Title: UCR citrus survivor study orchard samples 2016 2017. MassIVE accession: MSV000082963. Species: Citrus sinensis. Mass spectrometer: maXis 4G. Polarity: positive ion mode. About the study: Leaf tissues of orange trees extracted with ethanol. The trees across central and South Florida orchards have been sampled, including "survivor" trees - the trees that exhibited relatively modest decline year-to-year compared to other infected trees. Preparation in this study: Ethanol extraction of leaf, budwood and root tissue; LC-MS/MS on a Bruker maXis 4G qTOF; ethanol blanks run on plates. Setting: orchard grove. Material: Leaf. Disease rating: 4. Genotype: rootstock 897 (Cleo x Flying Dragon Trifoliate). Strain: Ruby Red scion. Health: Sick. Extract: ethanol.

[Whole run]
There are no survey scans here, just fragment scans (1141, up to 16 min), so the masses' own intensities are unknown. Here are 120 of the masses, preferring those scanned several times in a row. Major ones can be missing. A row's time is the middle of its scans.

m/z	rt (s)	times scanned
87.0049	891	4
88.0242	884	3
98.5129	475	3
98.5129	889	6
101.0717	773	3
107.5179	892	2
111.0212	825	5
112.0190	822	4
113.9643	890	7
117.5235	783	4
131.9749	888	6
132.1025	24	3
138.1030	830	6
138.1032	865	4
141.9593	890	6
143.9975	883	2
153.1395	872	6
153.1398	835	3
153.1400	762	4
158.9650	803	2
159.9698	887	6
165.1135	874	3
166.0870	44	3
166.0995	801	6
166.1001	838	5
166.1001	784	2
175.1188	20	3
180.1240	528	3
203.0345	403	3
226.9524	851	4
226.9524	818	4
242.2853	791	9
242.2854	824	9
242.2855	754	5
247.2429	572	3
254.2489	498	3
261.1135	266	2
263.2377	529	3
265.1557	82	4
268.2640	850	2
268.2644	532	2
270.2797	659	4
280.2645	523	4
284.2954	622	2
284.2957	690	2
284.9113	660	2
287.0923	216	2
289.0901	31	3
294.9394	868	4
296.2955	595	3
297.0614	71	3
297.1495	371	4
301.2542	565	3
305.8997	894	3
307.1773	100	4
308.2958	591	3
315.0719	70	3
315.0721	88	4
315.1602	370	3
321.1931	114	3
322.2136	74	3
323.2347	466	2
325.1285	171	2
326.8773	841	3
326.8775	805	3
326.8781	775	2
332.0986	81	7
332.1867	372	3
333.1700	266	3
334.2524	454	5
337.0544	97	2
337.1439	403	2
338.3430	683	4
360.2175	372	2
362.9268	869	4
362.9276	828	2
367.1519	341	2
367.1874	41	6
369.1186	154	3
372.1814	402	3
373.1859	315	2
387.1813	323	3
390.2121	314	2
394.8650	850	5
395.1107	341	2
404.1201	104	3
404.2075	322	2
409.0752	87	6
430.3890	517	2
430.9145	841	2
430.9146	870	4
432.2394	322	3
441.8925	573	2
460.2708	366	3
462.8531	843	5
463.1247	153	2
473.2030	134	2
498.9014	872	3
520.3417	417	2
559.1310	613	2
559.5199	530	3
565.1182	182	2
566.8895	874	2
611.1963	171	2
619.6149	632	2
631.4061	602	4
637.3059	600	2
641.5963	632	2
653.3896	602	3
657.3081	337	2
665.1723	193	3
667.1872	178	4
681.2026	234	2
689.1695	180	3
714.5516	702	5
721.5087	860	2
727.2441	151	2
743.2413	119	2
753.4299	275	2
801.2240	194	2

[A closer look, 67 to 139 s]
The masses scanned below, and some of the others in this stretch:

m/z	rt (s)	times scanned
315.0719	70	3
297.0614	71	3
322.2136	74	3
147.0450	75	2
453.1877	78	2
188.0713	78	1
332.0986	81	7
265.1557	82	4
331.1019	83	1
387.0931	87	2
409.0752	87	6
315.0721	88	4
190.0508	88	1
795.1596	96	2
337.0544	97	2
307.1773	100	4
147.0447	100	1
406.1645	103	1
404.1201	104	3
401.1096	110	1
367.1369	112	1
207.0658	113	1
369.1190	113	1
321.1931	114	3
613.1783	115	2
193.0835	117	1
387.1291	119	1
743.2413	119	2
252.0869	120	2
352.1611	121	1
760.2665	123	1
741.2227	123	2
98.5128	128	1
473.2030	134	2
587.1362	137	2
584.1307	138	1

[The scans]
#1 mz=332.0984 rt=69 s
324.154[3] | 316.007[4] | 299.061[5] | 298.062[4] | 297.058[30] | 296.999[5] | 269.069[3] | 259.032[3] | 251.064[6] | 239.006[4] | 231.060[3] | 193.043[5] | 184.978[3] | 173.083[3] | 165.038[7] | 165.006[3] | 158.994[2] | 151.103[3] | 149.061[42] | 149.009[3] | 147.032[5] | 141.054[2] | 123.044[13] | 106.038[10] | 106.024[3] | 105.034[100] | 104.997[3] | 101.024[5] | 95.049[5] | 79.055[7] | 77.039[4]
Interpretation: Likely formula C13H14O9 ([M+NH4]+, ion C13H18NO9+). Estimated probability 0.95.
Annotated peaks:
- 79.055 = C6H7+
- 95.049 = C6H7O+
- 101.024 = C4H5O3+
- 105.034 = C7H5O+
- 123.044 = C7H7O2+
- 149.061 = C9H9O2+ loss of C4H9NO7
Ranked candidates for C13H14O9 [M+NH4]+:
- 2-benzoyloxy-3,4,5-trihydroxyhexanedioic acid, O=C(OC(C(=O)O)C(O)C(O)C(O)C(=O)O)c1ccccc1, p=0.50
- O=C(OC(C(O)C(=O)O)C(O)C(O)C(=O)O)c1ccccc1 (in silico), p=0.04
- other, p=0.46

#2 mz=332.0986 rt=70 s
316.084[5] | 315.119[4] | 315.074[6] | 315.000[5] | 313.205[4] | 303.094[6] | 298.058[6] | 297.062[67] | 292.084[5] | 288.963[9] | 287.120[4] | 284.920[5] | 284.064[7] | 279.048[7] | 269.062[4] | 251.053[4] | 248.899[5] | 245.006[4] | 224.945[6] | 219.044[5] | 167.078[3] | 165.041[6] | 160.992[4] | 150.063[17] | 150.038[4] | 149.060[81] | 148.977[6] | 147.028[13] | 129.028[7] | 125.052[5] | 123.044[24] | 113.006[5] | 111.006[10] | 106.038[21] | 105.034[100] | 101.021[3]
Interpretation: Likely formula C13H14O9 ([M+NH4]+, ion C13H18NO9+). Estimated probability 0.94.
Annotated peaks:
- 105.034 = C7H5O+
- 123.044 = C7H7O2+
- 149.060 = C9H9O2+ loss of C4H9NO7
- 165.041 = C5H9O6+ loss of C8H9NO3
- 297.062 = C13H13O8+ loss of H2O + NH3
- 298.058 = C12H12NO8+
- 315.074 = C13H15O9+ loss of NH3
Ranked candidates for C13H14O9 [M+NH4]+:
- 2-benzoyloxy-3,4,5-trihydroxyhexanedioic acid, O=C(OC(C(=O)O)C(O)C(O)C(O)C(=O)O)c1ccccc1, p=0.50
- O=C(OC(C(O)C(=O)O)C(O)C(O)C(=O)O)c1ccccc1 (in silico), p=0.04
- other, p=0.46

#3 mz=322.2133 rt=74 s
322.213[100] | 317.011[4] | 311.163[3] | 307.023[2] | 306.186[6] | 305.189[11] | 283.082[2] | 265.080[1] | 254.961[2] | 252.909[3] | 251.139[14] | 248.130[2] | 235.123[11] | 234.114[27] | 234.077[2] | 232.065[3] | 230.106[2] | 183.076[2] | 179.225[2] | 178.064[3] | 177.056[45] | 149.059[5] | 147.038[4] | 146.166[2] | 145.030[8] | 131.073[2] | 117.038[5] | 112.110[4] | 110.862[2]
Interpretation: Likely formula C17H27N3O3 ([M+H]+, ion C17H28N3O3+). Estimated probability 0.96. Class: Phenols.
Annotated peaks:
- 145.030 = C9H5O2+
- 146.166 = C7H20N3+ loss of C10H8O3
- 177.056 = C10H9O3+ loss of C7H19N3
- 183.076 = C8H11N2O3+ loss of C9H17N
- 234.114 = C13H16NO3+ loss of C4H12N2
- 248.130 = C14H18NO3+ loss of C3H10N2
- 251.139 = C13H19N2O3+ loss of C4H9N
- 305.189 = C17H25N2O3+ loss of NH3
- 322.213 = precursor
Ranked candidates for C17H27N3O3 [M+H]+:
- COc1cc(C=CC(=O)NCCCNCCCCN)ccc1O (in silico), p=0.18
- COc1cc(C=CC(=O)NCCCCNCCCN)ccc1O, p=0.15
- other, p=0.67

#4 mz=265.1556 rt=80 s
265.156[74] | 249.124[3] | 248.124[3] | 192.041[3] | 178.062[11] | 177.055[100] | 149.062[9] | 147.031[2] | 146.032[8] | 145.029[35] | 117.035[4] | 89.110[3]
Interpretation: C14H20N2O3, seen as [M+H]+. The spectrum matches Feruloylputrescine, C(=CC(=O)NCCCCN)c1ccc(O)c(OC)c1 (MSI level 2). No standard was run, so an isomer is possible. Belongs to Cinnamic acids and derivatives.
Annotated peaks:
- 117.035 = C8H5O+ loss of C6H16N2O2
- 145.029 = C9H5O2+
- 177.055 = C10H9O3+ feruloyl acylium
- 265.156 = precursor

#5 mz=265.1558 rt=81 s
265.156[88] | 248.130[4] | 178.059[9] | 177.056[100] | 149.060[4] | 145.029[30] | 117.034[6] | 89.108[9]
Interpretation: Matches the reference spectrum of Feruloylputrescine. Formula C14H20N2O3, ion [M+H]+, structure COc1cc(C=CC(=O)NCCCCN)ccc1O.
Annotated peaks:
- 89.108 = C4H13N2+ (*NCCCCN)
- 117.034 = C8H5O+ loss of C6H16N2O2
- 145.029 = C9H5O2+
- 149.060 = C9H9O2+ (*C=Cc1ccc(O)c(OC)c1)
- 177.056 = C10H9O3+ feruloyl acylium
- 248.130 = C14H18NO3+ loss of NH3
- 265.156 = precursor

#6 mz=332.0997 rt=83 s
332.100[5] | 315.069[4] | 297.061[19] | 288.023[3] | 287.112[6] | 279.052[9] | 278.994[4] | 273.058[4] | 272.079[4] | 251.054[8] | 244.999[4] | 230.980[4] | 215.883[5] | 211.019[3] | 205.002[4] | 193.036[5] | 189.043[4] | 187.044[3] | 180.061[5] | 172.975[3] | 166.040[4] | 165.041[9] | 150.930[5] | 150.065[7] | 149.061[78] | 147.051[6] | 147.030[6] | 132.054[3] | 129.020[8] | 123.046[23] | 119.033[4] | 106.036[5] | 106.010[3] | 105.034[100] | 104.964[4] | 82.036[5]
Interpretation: Likely formula C13H14O9 ([M+NH4]+, ion C13H18NO9+). Estimated probability 0.93.
Annotated peaks:
- 105.034 = C7H5O+
- 129.020 = C5H5O4+
- 147.030 = C5H7O5+ loss of C8H11NO4
- 149.061 = C9H9O2+ loss of C4H9NO7
- 165.041 = C5H9O6+ loss of C8H9NO3
- 193.036 = C6H9O7+ loss of C7H9NO2
- 279.052 = C13H11O7+ loss of 2 H2O + NH3
- 297.061 = C13H13O8+ loss of H2O + NH3
- 332.100 = precursor
Ranked candidates for C13H14O9 [M+NH4]+:
- 2-benzoyloxy-3,4,5-trihydroxyhexanedioic acid, O=C(OC(C(=O)O)C(O)C(O)C(O)C(=O)O)c1ccccc1, p=0.50
- O=C(OC(C(O)C(=O)O)C(O)C(O)C(=O)O)c1ccccc1 (in silico), p=0.04
- other, p=0.46

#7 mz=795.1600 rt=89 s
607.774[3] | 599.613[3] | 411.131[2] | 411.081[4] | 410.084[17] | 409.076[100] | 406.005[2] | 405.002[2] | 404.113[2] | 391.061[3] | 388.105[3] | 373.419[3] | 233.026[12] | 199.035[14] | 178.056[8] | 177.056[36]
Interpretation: Composition C32H36NaO22+; not identified further. Estimated probability 0.97.
Annotated peaks:
- 177.056 = C10H9O3+

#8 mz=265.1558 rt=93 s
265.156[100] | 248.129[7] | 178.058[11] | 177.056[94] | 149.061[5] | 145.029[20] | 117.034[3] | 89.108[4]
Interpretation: [M+H]+, C14H20N2O3, COc1cc(C=CC(=O)NCCCCN)ccc1O, Feruloylputrescine [level 2].
Annotated peaks:
- 89.108 = C4H13N2+ (*NCCCCN)
- 117.034 = C8H5O+ loss of C6H16N2O2
- 145.029 = C9H5O2+
- 149.061 = C9H9O2+ (*C=Cc1ccc(O)c(OC)c1)
- 177.056 = C10H9O3+ feruloyl acylium
- 248.129 = C14H18NO3+ loss of NH3
- 265.156 = precursor

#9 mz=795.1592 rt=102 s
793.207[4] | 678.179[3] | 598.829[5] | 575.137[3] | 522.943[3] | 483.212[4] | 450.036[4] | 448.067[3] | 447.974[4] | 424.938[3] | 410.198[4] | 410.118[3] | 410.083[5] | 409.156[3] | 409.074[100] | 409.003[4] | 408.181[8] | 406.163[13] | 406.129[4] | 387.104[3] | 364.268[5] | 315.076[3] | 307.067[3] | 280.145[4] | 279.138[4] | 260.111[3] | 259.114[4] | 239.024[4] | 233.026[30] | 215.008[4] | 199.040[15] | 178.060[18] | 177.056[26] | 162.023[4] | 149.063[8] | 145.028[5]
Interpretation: Composition C32H36NaO22+; not identified further. Estimated probability 0.97. Class: Organooxygen compounds.
Annotated peaks:
- 145.028 = C9H5O2+
- 177.056 = C10H9O3+
- 199.040 = C12H7O3+

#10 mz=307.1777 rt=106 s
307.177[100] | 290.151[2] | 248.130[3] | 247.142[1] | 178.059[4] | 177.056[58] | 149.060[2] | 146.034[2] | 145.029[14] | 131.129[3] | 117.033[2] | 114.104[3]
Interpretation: Level 2: Feruloyl agmatine | C15H22N4O3 | [M+H]+ | COc1cc(C=CC(=O)NCCCCN=C(N)N)ccc1O Regioisomers cannot be ruled out by MS2. Class: Cinnamic acids and derivatives.
Annotated peaks:
- 114.104 = C5H12N3+ (*CCCCN=C(N)N)
- 117.033 = C8H5O+ loss of C7H18N4O2
- 131.129 = C5H15N4+ (*NCCCCN=C(N)N)
- 145.029 = C9H5O2+ loss of C6H18N4O
- 149.060 = C9H9O2+ (*C=Cc1ccc(O)c(OC)c1)
- 177.056 = C10H9O3+ feruloyl acylium
- 248.130 = C14H18NO3+ (*CCCCNC(=O)C=Cc1ccc(O)c(OC)c1)
- 290.151 = C15H20N3O3+ loss of NH3
- 307.177 = precursor

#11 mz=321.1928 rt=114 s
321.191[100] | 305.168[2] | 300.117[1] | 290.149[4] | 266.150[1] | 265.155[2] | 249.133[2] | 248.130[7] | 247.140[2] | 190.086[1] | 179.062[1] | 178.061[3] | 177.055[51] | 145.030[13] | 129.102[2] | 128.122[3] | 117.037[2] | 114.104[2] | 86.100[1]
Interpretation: Likely formula C16H24N4O3 ([M+H]+, ion C16H25N4O3+). Estimated probability 0.95. Class: Cinnamic acids and derivatives.
Annotated peaks:
- 114.104 = C5H12N3+
- 145.030 = C9H5O2+ loss of C7H20N4O
- 177.055 = C10H9O3+ loss of C6H16N4
- 248.130 = C14H18NO3+ loss of C2H7N3
- 265.155 = C14H21N2O3+ loss of C2H4N2
- 290.149 = C15H20N3O3+ loss of CH5N
- 321.191 = precursor
Ranked candidates for C16H24N4O3 [M+H]+:
- CN=C(N)NCCCCNC(=O)C=Cc1ccc(O)c(OC)c1 (in silico), p=0.20
- other, p=0.80

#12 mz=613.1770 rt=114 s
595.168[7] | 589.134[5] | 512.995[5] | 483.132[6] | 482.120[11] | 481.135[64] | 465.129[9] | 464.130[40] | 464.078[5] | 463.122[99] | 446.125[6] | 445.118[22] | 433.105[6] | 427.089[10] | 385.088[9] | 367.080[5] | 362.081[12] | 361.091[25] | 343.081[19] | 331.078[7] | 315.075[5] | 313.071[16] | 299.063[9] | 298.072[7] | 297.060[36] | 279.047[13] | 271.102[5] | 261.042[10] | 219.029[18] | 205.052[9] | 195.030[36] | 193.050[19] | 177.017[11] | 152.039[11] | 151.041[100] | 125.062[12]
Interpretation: Likely formula C27H32O16 ([M+H]+, ion C27H33O16+). Estimated probability 0.96.
Annotated peaks:
- 151.041 = C8H7O3+
- 193.050 = C10H9O4+
- 195.030 = C9H7O5+
- 205.052 = C11H9O4+
- 219.029 = C11H7O5+
- 261.042 = C13H9O6+
- 271.102 = C9H19O9+
- 297.060 = C13H13O8+
- 313.071 = C17H13O6+
- 315.075 = C13H15O9+
- 343.081 = C18H15O7+
- 361.091 = C18H17O8+
- 427.089 = C18H19O12+ loss of C9H14O4
- 463.122 = C22H23O11+ loss of C5H10O5
- 465.129 = C18H25O14+ loss of C9H8O2
- 481.135 = C22H25O12+ loss of C5H8O4
- 483.132 = C25H23O10+
- 595.168 = C27H31O15+ loss of H2O

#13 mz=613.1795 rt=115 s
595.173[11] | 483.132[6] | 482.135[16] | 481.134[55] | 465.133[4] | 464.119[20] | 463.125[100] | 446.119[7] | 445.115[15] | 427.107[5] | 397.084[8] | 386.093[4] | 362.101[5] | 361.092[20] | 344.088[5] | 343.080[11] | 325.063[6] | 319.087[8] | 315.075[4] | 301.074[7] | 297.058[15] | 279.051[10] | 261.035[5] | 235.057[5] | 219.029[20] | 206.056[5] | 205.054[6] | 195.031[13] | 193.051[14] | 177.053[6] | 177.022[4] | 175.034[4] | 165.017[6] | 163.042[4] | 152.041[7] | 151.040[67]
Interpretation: Likely formula C27H32O16 ([M+H]+, ion C27H33O16+). Estimated probability 0.96.
Annotated peaks:
- 151.040 = C8H7O3+
- 193.051 = C10H9O4+
- 195.031 = C9H7O5+
- 219.029 = C11H7O5+
- 279.051 = C13H11O7+
- 301.074 = C16H13O6+
- 315.075 = C13H15O9+
- 319.087 = C9H19O12+
- 343.080 = C18H15O7+
- 361.092 = C18H17O8+
- 397.084 = C10H21O16+
- 427.107 = C15H23O14+ loss of C12H10O2
- 445.115 = C22H21O10+ loss of C5H12O6
- 463.125 = C22H23O11+ loss of C5H10O5
- 481.134 = C22H25O12+ loss of C5H8O4
- 483.132 = C25H23O10+
- 595.173 = C27H31O15+ loss of H2O

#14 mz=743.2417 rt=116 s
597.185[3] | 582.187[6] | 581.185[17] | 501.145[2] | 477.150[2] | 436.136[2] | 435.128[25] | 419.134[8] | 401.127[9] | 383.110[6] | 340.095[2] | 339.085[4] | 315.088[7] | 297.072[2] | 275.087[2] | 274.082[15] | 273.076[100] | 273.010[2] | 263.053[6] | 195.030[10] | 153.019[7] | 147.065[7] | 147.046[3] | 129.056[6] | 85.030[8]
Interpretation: Likely formula C33H42O19 ([M+H]+, ion C33H43O19+). Estimated probability 0.98.
Annotated peaks:
- 85.030 = C4H5O2+
- 129.056 = C6H9O3+
- 147.065 = C6H11O4+
- 153.019 = C7H5O4+
- 195.030 = C9H7O5+
- 273.076 = C15H13O5+
- 315.088 = C17H15O6+
- 383.110 = C28H15O2+
- 401.127 = C21H21O8+
- 419.134 = C21H23O9+
- 435.128 = C21H23O10+
- 581.185 = C27H33O14+ loss of C6H10O5

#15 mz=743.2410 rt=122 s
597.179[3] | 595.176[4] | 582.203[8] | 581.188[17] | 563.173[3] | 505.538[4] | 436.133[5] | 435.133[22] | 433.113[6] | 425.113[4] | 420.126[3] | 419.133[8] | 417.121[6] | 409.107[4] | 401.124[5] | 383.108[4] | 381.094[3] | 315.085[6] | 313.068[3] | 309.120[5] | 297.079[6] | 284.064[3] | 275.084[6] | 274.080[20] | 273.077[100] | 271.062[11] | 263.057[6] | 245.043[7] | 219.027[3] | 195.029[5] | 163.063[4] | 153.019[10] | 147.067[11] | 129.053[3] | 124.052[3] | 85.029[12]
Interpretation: Likely formula C33H42O19 ([M+H]+, ion C33H43O19+). Estimated probability 0.96. Class: Flavonoids.
Annotated peaks:
- 85.029 = C4H5O2+
- 147.067 = C6H11O4+
- 153.019 = C7H5O4+
- 195.029 = C9H7O5+
- 263.057 = C13H11O6+
- 271.062 = C15H11O5+
- 273.077 = C15H13O5+
- 297.079 = C17H13O5+
- 309.120 = C12H21O9+
- 315.085 = C17H15O6+
- 401.124 = C21H21O8+
- 417.121 = C21H21O9+
- 419.133 = C21H23O9+
- 433.113 = C21H21O10+
- 581.188 = C27H33O14+ loss of C6H10O5

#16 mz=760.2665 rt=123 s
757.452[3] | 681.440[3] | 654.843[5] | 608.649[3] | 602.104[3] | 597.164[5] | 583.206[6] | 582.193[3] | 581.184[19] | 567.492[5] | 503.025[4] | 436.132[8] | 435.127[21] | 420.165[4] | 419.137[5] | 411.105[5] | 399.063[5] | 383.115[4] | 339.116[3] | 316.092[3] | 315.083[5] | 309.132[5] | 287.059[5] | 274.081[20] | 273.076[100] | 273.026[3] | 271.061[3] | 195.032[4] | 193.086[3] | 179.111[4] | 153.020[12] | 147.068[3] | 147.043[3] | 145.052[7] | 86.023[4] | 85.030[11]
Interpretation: Comes out with scan 14, and the two masses fit one molecule, C33H42O19, as [M+H]+ there and [M+NH4]+ here. So this ion is probably C33H46NO19+.
Annotated peaks:
- 85.030 = C4H5O2+
- 153.020 = C7H5O4+
- 273.076 = C15H13O5+
- 309.132 = C16H21O6+
- 383.115 = C21H19O7+
- 411.105 = C29H15O3+
- 419.137 = C21H23O9+
- 435.127 = C21H23O10+
Ranked candidates for C33H42O19 [M+NH4]+:
- CC1OC(OCC2OC(Oc3cc(O)c4c(c3)OC(c3ccc(OC5OC(CO)C(O)C(O)C5O)cc3)CC4=O)C(O)C(O)C2O)C(O)C(O)C1O, p=0.16
- CC1OC(OC2C(Oc3cc(O)c4c(c3)OC(c3ccc(O)cc3)CC4=O)OC(CO)C(O)C2O)C(O)C(O)C1OC1OC(CO)C(O)C(O)C1O, p=0.11
- CC1OC(OC2C(Oc3cc(O)c4c(c3)OC(c3ccc(OC5OC(CO)C(O)C(O)C5O)cc3)CC4=O)OC(CO)C(O)C2O)C(O)C(O)C1O, p=0.09
- other, p=0.64

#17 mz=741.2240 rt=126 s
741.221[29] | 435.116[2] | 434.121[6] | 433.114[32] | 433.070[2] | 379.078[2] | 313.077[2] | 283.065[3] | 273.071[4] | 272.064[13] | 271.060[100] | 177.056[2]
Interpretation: Composition C33H41O19+; not identified further. Estimated probability 1.00. Class: Flavonoids.
Annotated peaks:
- 271.060 = C15H11O5+
- 433.114 = C21H21O10+
- 741.221 = precursor
Ranked candidates:
- Pelargonidin 3-robinobioside-5-glucoside, CC1OC(OCC2OC(Oc3cc4c(OC5OC(CO)C(O)C(O)C5O)cc(O)cc4[o+]c3-c3ccc(O)cc3)C(O)C(O)C2O)C(O)C(O)C1O as [M]+, p=0.15
- CC1OC(OC2C(Oc3cc(O)c4c(=O)cc(-c5ccc(OC6OC(CO)C(O)C(O)C6O)cc5)oc4c3)OC(CO)C(O)C2O)C(O)C(O)C1O as [M+H]+, p=0.06
- CC1OC(OCC2OC(Oc3cc4c(O)cc(OC5OC(CO)C(O)C(O)C5O)cc4[o+]c3-c3ccc(O)cc3)C(O)C(O)C2O)C(O)C(O)C1O as [M]+, p=0.03
- other, p=0.76

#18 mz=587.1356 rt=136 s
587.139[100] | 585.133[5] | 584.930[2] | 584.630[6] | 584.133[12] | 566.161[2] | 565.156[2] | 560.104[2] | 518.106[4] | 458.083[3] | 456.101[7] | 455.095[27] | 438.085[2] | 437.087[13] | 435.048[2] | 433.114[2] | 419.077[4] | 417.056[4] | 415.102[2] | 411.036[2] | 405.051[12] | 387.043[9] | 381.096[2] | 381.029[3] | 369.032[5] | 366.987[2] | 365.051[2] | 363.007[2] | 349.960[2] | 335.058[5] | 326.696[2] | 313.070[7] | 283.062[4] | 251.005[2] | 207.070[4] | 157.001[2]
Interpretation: Likely formula C26H28O14 ([M+Na]+, ion C26H28NaO14+). Estimated probability 0.95.
Annotated peaks:
- 251.005 = C7H7O10+
- 283.062 = C16H11O5+
- 405.051 = C18H13O11+ loss of C8H15NaO3
- 411.036 = C18H12NaO10+ loss of C8H16O4
- 455.095 = C21H20NaO10+ loss of C5H8O4
- 587.139 = precursor

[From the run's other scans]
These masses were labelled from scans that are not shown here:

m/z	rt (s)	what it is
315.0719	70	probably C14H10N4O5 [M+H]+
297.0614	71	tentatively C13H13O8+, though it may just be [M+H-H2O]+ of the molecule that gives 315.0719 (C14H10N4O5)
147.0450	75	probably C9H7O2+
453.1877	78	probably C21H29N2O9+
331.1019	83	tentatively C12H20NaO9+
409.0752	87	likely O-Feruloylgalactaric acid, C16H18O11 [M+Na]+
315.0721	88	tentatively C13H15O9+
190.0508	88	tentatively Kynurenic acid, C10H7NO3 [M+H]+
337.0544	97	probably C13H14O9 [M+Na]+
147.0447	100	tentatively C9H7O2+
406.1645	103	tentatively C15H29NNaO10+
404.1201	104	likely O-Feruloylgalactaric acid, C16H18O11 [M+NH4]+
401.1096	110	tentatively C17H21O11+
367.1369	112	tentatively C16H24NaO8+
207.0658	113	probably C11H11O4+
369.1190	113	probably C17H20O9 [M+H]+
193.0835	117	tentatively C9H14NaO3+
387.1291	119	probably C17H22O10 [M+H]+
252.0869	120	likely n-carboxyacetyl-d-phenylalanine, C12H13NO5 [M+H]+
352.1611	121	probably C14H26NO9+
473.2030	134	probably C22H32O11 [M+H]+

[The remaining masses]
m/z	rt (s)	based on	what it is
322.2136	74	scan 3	probably C17H27N3O3 [M+H]+
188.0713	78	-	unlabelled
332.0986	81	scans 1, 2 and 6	probably C13H14O9 [M+NH4]+
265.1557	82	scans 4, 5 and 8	putatively Feruloylputrescine, C14H20N2O3 [M+H]+
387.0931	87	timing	probably [M+H]+ of the molecule that gives 409.0752 (likely O-Feruloylgalactaric acid)
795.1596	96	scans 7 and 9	C32H36NaO22+
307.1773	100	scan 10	putatively Feruloyl agmatine, C15H22N4O3 [M+H]+
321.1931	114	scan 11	probably C16H24N4O3 [M+H]+
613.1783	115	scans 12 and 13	probably C27H32O16 [M+H]+
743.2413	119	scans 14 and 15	probably C33H42O19 [M+H]+
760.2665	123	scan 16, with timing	probably [M+NH4]+ of the molecule that gives 743.2413 (C33H42O19)
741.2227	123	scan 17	C33H41O19+
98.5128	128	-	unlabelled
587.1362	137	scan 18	probably C26H28O14 [M+Na]+
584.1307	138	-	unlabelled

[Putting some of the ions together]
- At 87 s, 2 masses probably come from one molecule, likely O-Feruloylgalactaric acid (C16H18O11): 409.0752 [M+Na]+ and 387.0931 [M+H]+.
- At 119 s, 2 masses probably come from one molecule, C33H42O19: 743.2413 [M+H]+ and 760.2665 [M+NH4]+.